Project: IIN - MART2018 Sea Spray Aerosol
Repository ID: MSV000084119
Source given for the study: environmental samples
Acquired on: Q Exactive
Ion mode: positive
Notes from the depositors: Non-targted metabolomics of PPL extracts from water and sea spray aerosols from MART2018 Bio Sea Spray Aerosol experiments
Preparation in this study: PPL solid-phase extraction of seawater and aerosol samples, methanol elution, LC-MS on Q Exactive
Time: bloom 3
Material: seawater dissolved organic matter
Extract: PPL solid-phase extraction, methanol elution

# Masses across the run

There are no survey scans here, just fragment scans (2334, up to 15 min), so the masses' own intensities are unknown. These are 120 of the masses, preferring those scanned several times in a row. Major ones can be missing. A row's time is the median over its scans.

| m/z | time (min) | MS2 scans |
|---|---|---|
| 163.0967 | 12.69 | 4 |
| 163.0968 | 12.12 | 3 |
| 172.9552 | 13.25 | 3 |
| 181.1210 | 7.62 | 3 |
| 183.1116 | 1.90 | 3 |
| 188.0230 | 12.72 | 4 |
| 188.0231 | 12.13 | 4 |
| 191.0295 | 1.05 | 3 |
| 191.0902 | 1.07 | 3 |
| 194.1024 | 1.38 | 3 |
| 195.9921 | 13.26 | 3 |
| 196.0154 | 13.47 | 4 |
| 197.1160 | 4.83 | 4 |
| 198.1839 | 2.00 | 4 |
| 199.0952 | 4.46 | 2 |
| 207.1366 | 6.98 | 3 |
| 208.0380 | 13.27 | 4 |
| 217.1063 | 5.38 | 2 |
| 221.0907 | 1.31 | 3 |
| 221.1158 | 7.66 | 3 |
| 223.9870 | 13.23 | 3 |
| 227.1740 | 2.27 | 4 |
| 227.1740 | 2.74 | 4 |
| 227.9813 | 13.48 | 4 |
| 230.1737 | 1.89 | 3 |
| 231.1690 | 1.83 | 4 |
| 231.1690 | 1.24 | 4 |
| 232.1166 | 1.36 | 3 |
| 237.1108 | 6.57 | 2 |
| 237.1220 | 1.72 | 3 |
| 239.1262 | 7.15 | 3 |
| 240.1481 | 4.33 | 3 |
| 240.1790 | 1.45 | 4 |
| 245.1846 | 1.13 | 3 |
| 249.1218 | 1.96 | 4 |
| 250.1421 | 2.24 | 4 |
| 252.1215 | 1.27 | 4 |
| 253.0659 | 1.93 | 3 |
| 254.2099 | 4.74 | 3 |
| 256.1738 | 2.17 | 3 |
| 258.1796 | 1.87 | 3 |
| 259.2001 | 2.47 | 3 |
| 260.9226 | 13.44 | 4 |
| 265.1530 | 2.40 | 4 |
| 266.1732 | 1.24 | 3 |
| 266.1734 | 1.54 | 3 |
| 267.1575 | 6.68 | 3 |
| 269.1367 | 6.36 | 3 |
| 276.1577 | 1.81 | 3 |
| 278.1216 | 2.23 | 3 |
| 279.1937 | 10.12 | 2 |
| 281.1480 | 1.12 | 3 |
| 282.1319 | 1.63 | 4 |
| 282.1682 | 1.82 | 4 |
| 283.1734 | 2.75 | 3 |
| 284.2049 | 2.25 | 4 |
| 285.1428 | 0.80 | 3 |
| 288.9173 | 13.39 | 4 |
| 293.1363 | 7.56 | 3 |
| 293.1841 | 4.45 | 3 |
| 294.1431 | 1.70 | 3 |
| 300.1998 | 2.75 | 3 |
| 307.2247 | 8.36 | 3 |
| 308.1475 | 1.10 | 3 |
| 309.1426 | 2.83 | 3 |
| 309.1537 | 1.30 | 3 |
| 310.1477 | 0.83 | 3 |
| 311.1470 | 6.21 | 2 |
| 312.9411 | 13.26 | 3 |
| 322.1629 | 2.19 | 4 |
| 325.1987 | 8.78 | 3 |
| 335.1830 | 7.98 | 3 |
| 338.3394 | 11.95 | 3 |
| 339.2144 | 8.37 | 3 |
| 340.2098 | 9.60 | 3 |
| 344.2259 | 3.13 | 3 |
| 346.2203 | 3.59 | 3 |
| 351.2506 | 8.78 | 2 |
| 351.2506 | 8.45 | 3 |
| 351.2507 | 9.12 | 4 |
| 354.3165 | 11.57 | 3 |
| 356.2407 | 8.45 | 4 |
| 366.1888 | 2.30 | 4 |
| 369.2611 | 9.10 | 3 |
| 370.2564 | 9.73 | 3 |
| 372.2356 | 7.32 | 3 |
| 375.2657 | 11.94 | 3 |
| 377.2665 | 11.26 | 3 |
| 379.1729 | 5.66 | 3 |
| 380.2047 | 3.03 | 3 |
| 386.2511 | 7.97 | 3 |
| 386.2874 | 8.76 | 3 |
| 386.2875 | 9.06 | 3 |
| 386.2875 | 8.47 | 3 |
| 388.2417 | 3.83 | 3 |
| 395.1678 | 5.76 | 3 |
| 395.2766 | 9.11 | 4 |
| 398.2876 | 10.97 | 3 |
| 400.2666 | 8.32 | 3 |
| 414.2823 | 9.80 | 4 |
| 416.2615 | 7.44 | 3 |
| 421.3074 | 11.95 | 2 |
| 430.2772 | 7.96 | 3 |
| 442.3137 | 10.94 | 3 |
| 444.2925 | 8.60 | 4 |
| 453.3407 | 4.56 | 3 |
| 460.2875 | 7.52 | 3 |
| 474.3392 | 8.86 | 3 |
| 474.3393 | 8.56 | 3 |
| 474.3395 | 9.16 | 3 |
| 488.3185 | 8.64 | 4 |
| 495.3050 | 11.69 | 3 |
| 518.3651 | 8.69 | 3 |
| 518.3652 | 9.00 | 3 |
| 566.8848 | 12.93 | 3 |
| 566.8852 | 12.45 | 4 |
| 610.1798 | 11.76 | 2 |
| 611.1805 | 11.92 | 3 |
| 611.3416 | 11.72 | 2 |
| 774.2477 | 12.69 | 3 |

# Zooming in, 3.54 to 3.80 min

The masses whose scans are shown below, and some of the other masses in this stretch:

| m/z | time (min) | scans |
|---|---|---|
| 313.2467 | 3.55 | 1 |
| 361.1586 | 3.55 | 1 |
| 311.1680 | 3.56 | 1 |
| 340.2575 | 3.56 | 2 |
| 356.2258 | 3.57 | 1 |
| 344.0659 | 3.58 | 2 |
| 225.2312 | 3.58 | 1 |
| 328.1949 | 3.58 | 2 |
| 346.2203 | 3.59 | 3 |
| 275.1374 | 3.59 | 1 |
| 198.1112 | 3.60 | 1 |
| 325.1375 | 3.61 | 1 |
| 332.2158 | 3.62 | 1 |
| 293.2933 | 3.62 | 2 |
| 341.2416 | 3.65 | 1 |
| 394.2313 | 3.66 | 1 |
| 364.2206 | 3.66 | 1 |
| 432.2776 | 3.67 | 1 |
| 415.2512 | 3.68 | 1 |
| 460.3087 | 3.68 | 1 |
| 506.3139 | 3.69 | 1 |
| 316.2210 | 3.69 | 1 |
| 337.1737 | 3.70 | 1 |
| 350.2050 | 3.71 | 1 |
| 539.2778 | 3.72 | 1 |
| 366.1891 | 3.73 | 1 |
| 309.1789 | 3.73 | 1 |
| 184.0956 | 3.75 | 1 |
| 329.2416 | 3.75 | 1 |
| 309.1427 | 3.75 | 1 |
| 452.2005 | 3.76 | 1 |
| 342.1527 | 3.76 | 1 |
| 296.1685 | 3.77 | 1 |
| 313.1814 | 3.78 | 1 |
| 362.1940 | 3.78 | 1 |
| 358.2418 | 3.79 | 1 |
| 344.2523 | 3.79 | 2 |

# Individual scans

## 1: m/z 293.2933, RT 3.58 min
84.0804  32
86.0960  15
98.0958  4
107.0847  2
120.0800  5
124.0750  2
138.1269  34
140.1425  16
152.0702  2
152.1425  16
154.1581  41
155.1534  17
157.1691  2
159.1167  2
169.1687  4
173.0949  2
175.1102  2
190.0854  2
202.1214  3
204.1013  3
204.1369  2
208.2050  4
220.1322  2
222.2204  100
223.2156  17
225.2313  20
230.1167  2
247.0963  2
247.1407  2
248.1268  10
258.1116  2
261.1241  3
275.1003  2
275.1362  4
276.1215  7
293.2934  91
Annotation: The ion is C19H37N2+. Confidence 1.00.
Peak assignments:
293.2934: precursor
225.2313: C14H29N2+ (C5H8 lost)
223.2156: C14H27N2+ (C5H10 lost)
222.2204: C15H28N+ (C4H9N lost)
208.2050: C14H26N+ (C5H11N lost)
155.1534: C9H19N2+
154.1581: C10H20N+
152.1425: C10H18N+
140.1425: C9H18N+
138.1269: C9H16N+
120.0800: C8H10N+
86.0960: C5H12N+
84.0804: C5H10N+

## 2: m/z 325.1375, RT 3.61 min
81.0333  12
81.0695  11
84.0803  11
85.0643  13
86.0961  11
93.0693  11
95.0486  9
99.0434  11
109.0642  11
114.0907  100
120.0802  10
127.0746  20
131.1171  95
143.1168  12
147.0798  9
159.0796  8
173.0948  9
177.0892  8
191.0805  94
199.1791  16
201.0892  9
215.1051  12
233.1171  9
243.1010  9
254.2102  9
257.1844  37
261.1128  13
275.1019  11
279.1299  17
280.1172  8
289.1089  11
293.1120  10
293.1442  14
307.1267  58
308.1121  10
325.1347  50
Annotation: C15H21N2O6+; most likely C15H20N2O6 as [M+H]+. No structure assigned. Confidence 0.88.
Peak assignments:
325.1347: precursor
307.1267: C15H19N2O5+ (H2O lost)
293.1120: C14H17N2O5+ (CH4O lost)
275.1019: C14H15N2O4+
215.1051: C14H15O2+
201.0892: C13H13O2+
191.0805: C10H11N2O2+
177.0892: C11H13O2+
173.0948: C12H13O+
159.0796: C11H11O+
147.0798: C10H11O+
143.1168: C7H15N2O+
131.1171: C6H15N2O+
127.0746: C7H11O2+
120.0802: C8H10N+
114.0907: C6H12NO+
109.0642: C7H9O+
99.0434: C5H7O2+
95.0486: C6H7O+
93.0693: C7H9+
86.0961: C5H12N+
85.0643: C5H9O+
84.0803: C5H10N+
81.0695: C6H9+
81.0333: C5H5O+
Possible structures for C15H20N2O6 [M+H]+ (probability):
Quinoxalinedione + 2Methyl +, Cc1cc2[nH]c(=O)c(=O)n(CC(O)C(O)C(O)CO)c2cc1C, p=0.11
other, p=0.89

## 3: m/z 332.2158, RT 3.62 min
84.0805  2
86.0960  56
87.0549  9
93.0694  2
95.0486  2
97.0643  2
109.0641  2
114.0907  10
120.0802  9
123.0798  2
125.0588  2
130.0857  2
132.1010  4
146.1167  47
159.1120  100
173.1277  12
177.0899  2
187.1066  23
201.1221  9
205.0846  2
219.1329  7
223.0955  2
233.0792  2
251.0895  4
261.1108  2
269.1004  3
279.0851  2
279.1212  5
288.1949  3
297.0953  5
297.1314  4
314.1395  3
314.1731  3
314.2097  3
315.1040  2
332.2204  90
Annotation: Low-mass fragments fit 173.1277 C8H17N2O2+, 159.1120 C7H15N2O2+, 146.1167 C7H16NO2+, 120.0802 C8H10N+, 114.0907 C6H12NO+, 87.0549 C3H7N2O+, 86.0960 C5H12N+. Tentative formulas, best first: C15H30N3O5+, score 0.50. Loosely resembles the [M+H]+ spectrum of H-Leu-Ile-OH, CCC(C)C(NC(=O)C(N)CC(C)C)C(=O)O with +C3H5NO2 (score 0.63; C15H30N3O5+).

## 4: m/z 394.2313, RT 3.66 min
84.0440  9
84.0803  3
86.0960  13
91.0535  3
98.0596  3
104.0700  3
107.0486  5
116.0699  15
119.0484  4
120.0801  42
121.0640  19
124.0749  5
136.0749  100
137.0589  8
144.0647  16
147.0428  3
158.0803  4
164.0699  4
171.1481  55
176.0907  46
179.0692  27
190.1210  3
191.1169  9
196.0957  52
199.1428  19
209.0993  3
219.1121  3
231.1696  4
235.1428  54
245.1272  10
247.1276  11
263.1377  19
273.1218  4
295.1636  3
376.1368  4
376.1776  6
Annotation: C20H32N3O5+; most likely C20H31N3O5 as [M+H]+. No structure assigned. Confidence 0.99.
Peak assignments:
263.1377: C14H19N2O3+
247.1276: C10H19N2O5+
245.1272: C14H17N2O2+
235.1428: C13H19N2O2+
199.1428: C10H19N2O2+
196.0957: C10H14NO3+
191.1169: C11H15N2O+
179.0692: C10H11O3+
176.0907: C7H14NO4+
171.1481: C9H19N2O+
164.0699: C9H10NO2+
144.0647: C6H10NO3+
137.0589: C8H9O2+
136.0749: C8H10NO+
124.0749: C7H10NO+
121.0640: C8H9O+
120.0801: C8H10N+
119.0484: C8H7O+
116.0699: C5H10NO2+
107.0486: C7H7O+
86.0960: C5H12N+
84.0440: C4H6NO+

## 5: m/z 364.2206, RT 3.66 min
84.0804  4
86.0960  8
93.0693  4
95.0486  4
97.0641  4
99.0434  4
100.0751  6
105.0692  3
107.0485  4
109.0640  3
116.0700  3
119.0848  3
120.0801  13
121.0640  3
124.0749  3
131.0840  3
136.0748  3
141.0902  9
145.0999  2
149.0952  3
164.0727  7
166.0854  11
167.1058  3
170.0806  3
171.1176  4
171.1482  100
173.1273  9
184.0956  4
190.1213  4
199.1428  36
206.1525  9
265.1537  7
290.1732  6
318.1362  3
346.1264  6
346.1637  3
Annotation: Tentatively Val-Val-Phe, CC(C)C(N)C(=O)NC(C(=O)NC(Cc1ccccc1)C(=O)O)C(C)C or a related isomer (C19H29N3O4, [M+H]+). Confidence 0.70. Likely class: Polypeptides.
Peak assignments:
290.1732: C17H24NO3+ (C2H6N2O lost)
265.1537: C14H21N2O3+ (C5H9NO lost)
206.1525: C13H20NO+
199.1428: C10H19N2O2+
190.1213: C12H16NO+
173.1273: C8H17N2O2+
171.1482: C9H19N2O+
166.0854: C9H12NO2+
141.0902: C8H13O2+
120.0801: C8H10N+
100.0751: C5H10NO+
99.0434: C5H7O2+
97.0641: C6H9O+
93.0693: C7H9+
86.0960: C5H12N+

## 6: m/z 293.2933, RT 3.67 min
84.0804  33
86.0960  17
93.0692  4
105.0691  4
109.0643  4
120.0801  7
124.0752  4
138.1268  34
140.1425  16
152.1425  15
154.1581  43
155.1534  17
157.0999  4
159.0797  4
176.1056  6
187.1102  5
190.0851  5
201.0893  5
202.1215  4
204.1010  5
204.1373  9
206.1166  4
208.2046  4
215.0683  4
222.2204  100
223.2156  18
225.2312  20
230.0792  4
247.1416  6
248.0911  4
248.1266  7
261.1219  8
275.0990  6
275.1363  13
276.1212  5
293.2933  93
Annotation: Ion formula probably C19H37N2+. Confidence 0.83.
Peak assignments:
293.2933: precursor
225.2312: C14H29N2+ (C5H8 lost)
223.2156: C14H27N2+ (C5H10 lost)
222.2204: C15H28N+ (C4H9N lost)
155.1534: C9H19N2+
154.1581: C10H20N+
152.1425: C10H18N+
140.1425: C9H18N+
138.1268: C9H16N+
120.0801: C8H10N+
86.0960: C5H12N+
84.0804: C5H10N+

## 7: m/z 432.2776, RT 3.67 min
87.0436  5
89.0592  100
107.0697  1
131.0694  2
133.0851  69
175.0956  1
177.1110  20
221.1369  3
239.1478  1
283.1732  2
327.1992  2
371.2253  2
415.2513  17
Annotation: [M+NH4]+ of C18H38O10, probably Nonaethylene glycol, OCCOCCOCCOCCOCCOCCOCCOCCOCCO. Confidence 0.88. Likely class: Organooxygen compounds.
Peak assignments:
415.2513: C18H39O10+ (NH3 lost)
177.1110: C8H17O4+ (*CCOCCOCCOCCO)
133.0851: C6H13O3+ (*CCOCCOCCO)
89.0592: C4H9O2+ (*CCOCCO)
87.0436: C4H7O2+
Possible structures for C18H38O10 [M+NH4]+ (probability):
Nonaethylene glycol, OCCOCCOCCOCCOCCOCCOCCOCCOCCO, p=0.88
other, p=0.12

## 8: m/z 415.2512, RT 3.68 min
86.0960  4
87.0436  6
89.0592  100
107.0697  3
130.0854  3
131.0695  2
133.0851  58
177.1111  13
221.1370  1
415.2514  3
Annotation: Elutes with scan 7, and together they fit one molecule, C18H38O10, as [M+NH4]+ there and [M+H]+ here. C18H38O10, [M+H]+: Nonaethylene glycol or an isomer (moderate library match). C(CO)OCCOCCOCCOCCOCCOCCOCCOCCO. Compound class: Organooxygen compounds.
Peak assignments:
415.2514: precursor
221.1370: C10H21O5+
177.1111: C8H17O4+
133.0851: C6H13O3+
131.0695: C6H11O3+
107.0697: C4H11O3+
89.0592: C4H9O2+
87.0436: C4H7O2+

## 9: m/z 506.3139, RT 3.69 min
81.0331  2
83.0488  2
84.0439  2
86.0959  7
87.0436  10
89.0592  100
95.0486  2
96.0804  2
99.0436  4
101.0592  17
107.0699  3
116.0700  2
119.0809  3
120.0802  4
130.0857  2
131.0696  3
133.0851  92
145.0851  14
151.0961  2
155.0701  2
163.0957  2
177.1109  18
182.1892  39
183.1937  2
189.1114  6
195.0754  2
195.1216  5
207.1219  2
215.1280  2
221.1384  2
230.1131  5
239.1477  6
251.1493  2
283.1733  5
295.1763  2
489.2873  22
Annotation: The ion is C21H48NO12+. Confidence 1.00.
Peak assignments:
489.2873: C21H45O12+ (NH3 lost)
283.1733: C12H27O7+
239.1477: C10H23O6+
195.1216: C8H19O5+
189.1114: C9H17O4+
182.1892: C12H24N+
177.1109: C8H17O4+
145.0851: C7H13O3+
133.0851: C6H13O3+
101.0592: C5H9O2+
89.0592: C4H9O2+
87.0436: C4H7O2+

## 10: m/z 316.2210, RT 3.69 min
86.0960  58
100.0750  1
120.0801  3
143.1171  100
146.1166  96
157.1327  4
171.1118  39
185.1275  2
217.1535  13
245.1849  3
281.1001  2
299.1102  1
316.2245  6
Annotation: C15H30N3O4+; most likely C15H29N3O4 as [M+H]+. No structure assigned. Confidence 0.99.
Peak assignments:
316.2245: precursor
217.1535: C10H21N2O3+ (C5H9NO lost)
171.1118: C8H15N2O2+
157.1327: C8H17N2O+
146.1166: C7H16NO2+
143.1171: C7H15N2O+
86.0960: C5H12N+

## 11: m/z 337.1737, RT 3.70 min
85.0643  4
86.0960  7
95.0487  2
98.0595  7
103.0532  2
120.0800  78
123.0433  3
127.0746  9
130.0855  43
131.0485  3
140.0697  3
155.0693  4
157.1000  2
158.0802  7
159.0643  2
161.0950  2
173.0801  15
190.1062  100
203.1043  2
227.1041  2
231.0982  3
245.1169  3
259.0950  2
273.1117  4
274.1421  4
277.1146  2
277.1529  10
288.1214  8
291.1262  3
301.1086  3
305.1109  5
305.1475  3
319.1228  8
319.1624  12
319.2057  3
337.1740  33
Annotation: Tentatively COC(=O)CCCC(NC(=O)C(N)Cc1ccccc1)C(=O)OC or a related isomer (C17H24N2O5, [M+H]+). Confidence 0.50. Likely class: Carboxylic acids and derivatives.
Peak assignments:
337.1740: precursor
319.1624: C17H23N2O4+ (H2O lost)
288.1214: C16H18NO4+
277.1529: C15H21N2O3+ (C2H4O2 lost)
274.1421: C16H20NO3+ (CH5NO2 lost)
190.1062: C8H16NO4+
173.0801: C8H13O4+
158.0802: C7H12NO3+
130.0855: C6H12NO2+
127.0746: C7H11O2+
120.0800: C8H10N+
98.0595: C5H8NO+
86.0960: C5H12N+
85.0643: C5H9O+
Possible structures for C17H24N2O5 [M+H]+ (probability):
COC(=O)CCCC(NC(=O)C(N)Cc1ccccc1)C(=O)OC, p=0.10
other, p=0.90

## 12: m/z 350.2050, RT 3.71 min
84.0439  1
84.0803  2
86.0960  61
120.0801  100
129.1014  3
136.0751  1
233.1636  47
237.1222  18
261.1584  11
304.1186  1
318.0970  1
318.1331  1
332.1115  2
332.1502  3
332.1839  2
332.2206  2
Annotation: Tentatively Phe-Ile-Ala, CCC(C)C(NC(=O)C(N)Cc1ccccc1)C(=O)NC(C)C(=O)O or a related isomer (C18H27N3O4, [M+H]+). Confidence 0.52. Likely class: Polypeptides.
Peak assignments:
261.1584: C15H21N2O2+ (C3H7NO2 lost)
237.1222: C12H17N2O3+
233.1636: C14H21N2O+
120.0801: C8H10N+
86.0960: C5H12N+
Possible structures for C18H27N3O4 [M+H]+ (probability):
Phe-Ile-Ala, CCC(C)C(NC(=O)C(N)Cc1ccccc1)C(=O)NC(C)C(=O)O, p=0.06
Leu-Phe-Ala, CC(C)CC(N)C(=O)NC(Cc1ccccc1)C(=O)NC(C)C(=O)O, p=0.06
Ile-Phe-Ala, CCC(C)C(N)C(=O)NC(Cc1ccccc1)C(=O)NC(C)C(=O)O, p=0.04
Phe-Ala-Ile, CCC(C)C(NC(=O)C(C)NC(=O)C(N)Cc1ccccc1)C(=O)O, p=0.03
other, p=0.81

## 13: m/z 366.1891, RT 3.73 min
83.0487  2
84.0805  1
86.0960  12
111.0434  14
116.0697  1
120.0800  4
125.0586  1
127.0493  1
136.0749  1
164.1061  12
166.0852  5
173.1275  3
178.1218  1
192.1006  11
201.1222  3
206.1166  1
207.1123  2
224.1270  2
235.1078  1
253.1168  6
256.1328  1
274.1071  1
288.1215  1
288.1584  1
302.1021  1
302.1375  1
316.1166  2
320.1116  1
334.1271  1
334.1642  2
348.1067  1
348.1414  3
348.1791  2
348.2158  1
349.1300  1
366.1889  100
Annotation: Ion formula probably C19H28NO6+. Confidence 0.65.
Peak assignments:
366.1889: precursor
348.1791: C19H26NO5+ (H2O lost)
302.1375: C17H20NO4+
288.1584: C17H22NO3+ (C2H6O3 lost)
288.1215: C16H18NO4+
224.1270: C12H18NO3+
206.1166: C12H16NO2+
192.1006: C11H14NO2+
178.1218: C11H16NO+
166.0852: C9H12NO2+
164.1061: C10H14NO+
125.0586: C7H9O2+
120.0800: C8H10N+
116.0697: C5H10NO2+
111.0434: C6H7O2+
86.0960: C5H12N+
84.0805: C5H10N+
83.0487: C5H7O+

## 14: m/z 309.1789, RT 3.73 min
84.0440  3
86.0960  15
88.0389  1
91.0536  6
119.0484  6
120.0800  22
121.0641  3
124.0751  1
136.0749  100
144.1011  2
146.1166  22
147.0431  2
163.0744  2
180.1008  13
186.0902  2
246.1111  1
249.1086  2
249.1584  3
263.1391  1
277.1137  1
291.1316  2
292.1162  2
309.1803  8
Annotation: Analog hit: H-Tyr-Leu-OH | CC(C)CC(NC(=O)C(N)Cc1ccc(O)cc1)C(=O)O | [M+H]+ | delta +14.0157 | +CH2. Ion C16H25N2O4+, neutral C16H24N2O4. Suggests one more CH2 (methylated form or homolog). The scaffold is a hypothesis.
Peak assignments:
309.1803: precursor
249.1584: C14H21N2O2+ (C2H4O2 lost)
180.1008: C10H14NO2+
146.1166: C7H16NO2+
144.1011: C7H14NO2+
136.0749: C8H10NO+
121.0641: C8H9O+
120.0800: C8H10N+
119.0484: C8H7O+
91.0536: C7H7+
86.0960: C5H12N+
84.0440: C4H6NO+

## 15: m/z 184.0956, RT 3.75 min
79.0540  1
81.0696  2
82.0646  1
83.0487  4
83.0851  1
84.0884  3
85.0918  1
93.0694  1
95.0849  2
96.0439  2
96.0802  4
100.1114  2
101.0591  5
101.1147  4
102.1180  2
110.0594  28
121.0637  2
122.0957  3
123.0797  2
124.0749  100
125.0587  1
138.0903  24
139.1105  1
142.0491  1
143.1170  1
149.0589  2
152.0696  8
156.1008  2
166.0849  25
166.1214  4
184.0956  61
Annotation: The ion is C9H14NO3+. Confidence 1.00.
Peak assignments:
184.0956: precursor
166.0849: C9H12NO2+ (H2O lost)
152.0696: C8H10NO2+ (CH4O lost)
138.0903: C8H12NO+ (CH2O2 lost)
124.0749: C7H10NO+ (C2H4O2 lost)
110.0594: C6H8NO+ (C3H6O2 lost)
101.0591: C5H9O2+ (C4H5NO lost)
83.0487: C5H7O+

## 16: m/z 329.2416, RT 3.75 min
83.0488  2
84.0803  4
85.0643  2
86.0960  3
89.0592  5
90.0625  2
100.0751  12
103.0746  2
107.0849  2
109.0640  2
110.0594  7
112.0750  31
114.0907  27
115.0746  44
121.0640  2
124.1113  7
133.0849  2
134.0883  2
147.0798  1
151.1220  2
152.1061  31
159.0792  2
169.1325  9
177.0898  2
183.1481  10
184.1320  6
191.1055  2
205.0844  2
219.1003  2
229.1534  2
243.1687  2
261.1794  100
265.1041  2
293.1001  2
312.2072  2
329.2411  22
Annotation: Ion formula probably C17H33N2O4+. Confidence 0.53.
Peak assignments:
329.2411: precursor
261.1794: C12H25N2O4+ (C5H8 lost)
184.1320: C10H18NO2+
183.1481: C10H19N2O+
169.1325: C9H17N2O+
152.1061: C9H14NO+
124.1113: C8H14N+
115.0746: C6H11O2+
114.0907: C6H12NO+
112.0750: C6H10NO+
110.0594: C6H8NO+
100.0751: C5H10NO+

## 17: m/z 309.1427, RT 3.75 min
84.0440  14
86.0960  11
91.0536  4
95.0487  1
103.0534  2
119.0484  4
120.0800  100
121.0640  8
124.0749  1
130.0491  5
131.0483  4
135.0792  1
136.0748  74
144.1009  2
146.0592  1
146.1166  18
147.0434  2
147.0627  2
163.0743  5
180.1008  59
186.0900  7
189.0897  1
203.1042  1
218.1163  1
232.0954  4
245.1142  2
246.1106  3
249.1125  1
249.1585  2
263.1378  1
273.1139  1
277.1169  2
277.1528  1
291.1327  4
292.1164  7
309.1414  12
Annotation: C15H21N2O5+; most likely C15H20N2O5 as [M+H]+. No structure assigned. Confidence 0.93. Likely class: Carboxylic acids and derivatives.
Peak assignments:
309.1414: precursor
292.1164: C15H18NO5+ (NH3 lost)
186.0900: C12H12NO+
180.1008: C10H14NO2+
163.0743: C10H11O2+
146.1166: C7H16NO2+
136.0748: C8H10NO+
130.0491: C5H8NO3+
121.0640: C8H9O+
120.0800: C8H10N+
119.0484: C8H7O+
91.0536: C7H7+
86.0960: C5H12N+
84.0440: C4H6NO+

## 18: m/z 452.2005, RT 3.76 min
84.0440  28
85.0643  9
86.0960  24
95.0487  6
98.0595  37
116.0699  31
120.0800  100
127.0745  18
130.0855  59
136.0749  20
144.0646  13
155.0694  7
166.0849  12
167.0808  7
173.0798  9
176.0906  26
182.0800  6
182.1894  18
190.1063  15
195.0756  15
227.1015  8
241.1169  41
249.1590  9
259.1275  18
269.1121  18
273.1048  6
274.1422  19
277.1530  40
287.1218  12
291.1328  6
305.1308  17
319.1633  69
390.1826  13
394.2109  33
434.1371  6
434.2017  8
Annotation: Low-mass fragments fit 173.0798 C8H13O4+, 167.0808 C8H11N2O2+, 155.0694 C8H11O3+, 144.0646 C6H10NO3+, 136.0749 C8H10NO+, 130.0855 C6H12NO2+, 127.0745 C7H11O2+, 120.0800 C8H10N+, 116.0699 C5H10NO2+, 98.0595 C5H8NO+, 95.0487 C6H7O+, 86.0960 C5H12N+, 85.0643 C5H9O+, 84.0440 C4H6NO+. Tentative formulas, best first: C21H30N3O8+, score 0.15.

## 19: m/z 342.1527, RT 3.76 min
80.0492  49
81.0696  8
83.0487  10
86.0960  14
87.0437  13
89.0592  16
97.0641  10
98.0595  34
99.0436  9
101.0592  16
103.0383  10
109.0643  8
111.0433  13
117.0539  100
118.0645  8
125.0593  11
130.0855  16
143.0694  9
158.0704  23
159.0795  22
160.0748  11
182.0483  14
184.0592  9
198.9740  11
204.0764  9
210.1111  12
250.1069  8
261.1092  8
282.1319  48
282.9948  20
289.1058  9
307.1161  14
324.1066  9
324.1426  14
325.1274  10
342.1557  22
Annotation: The ion is C16H24NO7+. Confidence 0.98.
Peak assignments:
342.1557: precursor
324.1426: C16H22NO6+ (H2O lost)
307.1161: C16H19O6+ (H2O + NH3 lost)
289.1058: C16H17O5+ (2 H2O + NH3 lost)
282.1319: C14H20NO5+ (C2H4O2 lost)
210.1111: C11H16NO3+
184.0592: C8H10NO4+
160.0748: C10H10NO+
159.0795: C11H11O+
143.0694: C7H11O3+
130.0855: C6H12NO2+
125.0593: C7H9O2+
118.0645: C8H8N+
117.0539: C5H9O3+
111.0433: C6H7O2+
109.0643: C7H9O+
103.0383: C4H7O3+
101.0592: C5H9O2+
99.0436: C5H7O2+
98.0595: C5H8NO+
97.0641: C6H9O+
89.0592: C4H9O2+
87.0437: C4H7O2+
86.0960: C5H12N+
83.0487: C5H7O+
81.0696: C6H9+
80.0492: C5H6N+

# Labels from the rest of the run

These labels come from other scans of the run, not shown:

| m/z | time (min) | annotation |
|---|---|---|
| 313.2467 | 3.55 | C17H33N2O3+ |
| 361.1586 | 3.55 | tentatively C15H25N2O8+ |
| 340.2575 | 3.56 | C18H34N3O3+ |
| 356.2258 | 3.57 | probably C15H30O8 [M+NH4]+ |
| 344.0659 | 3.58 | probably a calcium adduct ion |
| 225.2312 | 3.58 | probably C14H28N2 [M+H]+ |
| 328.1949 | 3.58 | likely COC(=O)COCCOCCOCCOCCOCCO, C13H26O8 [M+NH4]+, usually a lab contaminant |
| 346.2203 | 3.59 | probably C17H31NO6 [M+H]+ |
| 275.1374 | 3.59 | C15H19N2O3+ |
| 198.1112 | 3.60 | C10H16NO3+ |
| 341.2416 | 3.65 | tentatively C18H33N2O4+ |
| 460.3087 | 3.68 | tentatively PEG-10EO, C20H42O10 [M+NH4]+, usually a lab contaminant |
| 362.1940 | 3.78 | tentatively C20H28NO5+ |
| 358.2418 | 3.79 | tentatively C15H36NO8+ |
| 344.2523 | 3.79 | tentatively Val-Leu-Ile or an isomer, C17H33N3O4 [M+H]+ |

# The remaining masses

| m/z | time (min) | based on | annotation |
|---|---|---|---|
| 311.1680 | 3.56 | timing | probably [M+H]+ of the molecule that gives 328.1949 (likely COC(=O)COCCOCCOCCOCCOCCO), usually a lab contaminant |
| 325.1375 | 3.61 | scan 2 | probably C15H20N2O6 [M+H]+ |
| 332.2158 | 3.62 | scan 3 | unassigned |
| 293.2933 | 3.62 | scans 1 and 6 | C19H37N2+ |
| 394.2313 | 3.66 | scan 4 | probably C20H31N3O5 [M+H]+ |
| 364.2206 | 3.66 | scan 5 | tentatively Val-Val-Phe or an isomer, C19H29N3O4 [M+H]+ |
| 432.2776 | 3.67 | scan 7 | likely Nonaethylene glycol, C18H38O10 [M+NH4]+, usually a lab contaminant |
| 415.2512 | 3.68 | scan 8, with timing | probably [M+H]+ of the molecule that gives 432.2776 (likely Nonaethylene glycol), usually a lab contaminant |
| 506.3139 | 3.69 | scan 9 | C21H48NO12+, in a PEG-type series, so probably a contaminant |
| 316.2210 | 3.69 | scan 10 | probably C15H29N3O4 [M+H]+ |
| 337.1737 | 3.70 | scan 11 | tentatively COC(=O)CCCC(NC(=O)C(N)Cc1ccccc1)C(=O)OC or an isomer, C17H24N2O5 [M+H]+ |
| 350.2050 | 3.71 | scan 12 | tentatively Phe-Ile-Ala or an isomer, C18H27N3O4 [M+H]+ |
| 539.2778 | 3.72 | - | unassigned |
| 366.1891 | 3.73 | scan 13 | tentatively C19H28NO6+ |
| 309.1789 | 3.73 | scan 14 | probably C16H24N2O4 [M+H]+ |
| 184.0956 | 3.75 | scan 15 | C9H14NO3+ |
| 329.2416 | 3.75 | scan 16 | tentatively C17H33N2O4+ |
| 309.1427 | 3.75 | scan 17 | probably C15H20N2O5 [M+H]+ |
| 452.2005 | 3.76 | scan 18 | unassigned |
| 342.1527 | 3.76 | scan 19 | C16H24NO7+ |
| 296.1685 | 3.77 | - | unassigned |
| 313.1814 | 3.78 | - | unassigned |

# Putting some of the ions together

- At 3.58 min, 2 masses probably come from one molecule, likely COC(=O)COCCOCCOCCOCCOCCO (C13H26O8), usually a lab contaminant: 328.1949 [M+NH4]+ and 311.1680 [M+H]+.
- At 3.67 min, 2 masses probably come from one molecule, likely Nonaethylene glycol (C18H38O10), usually a lab contaminant: 432.2776 [M+NH4]+ and 415.2512 [M+H]+.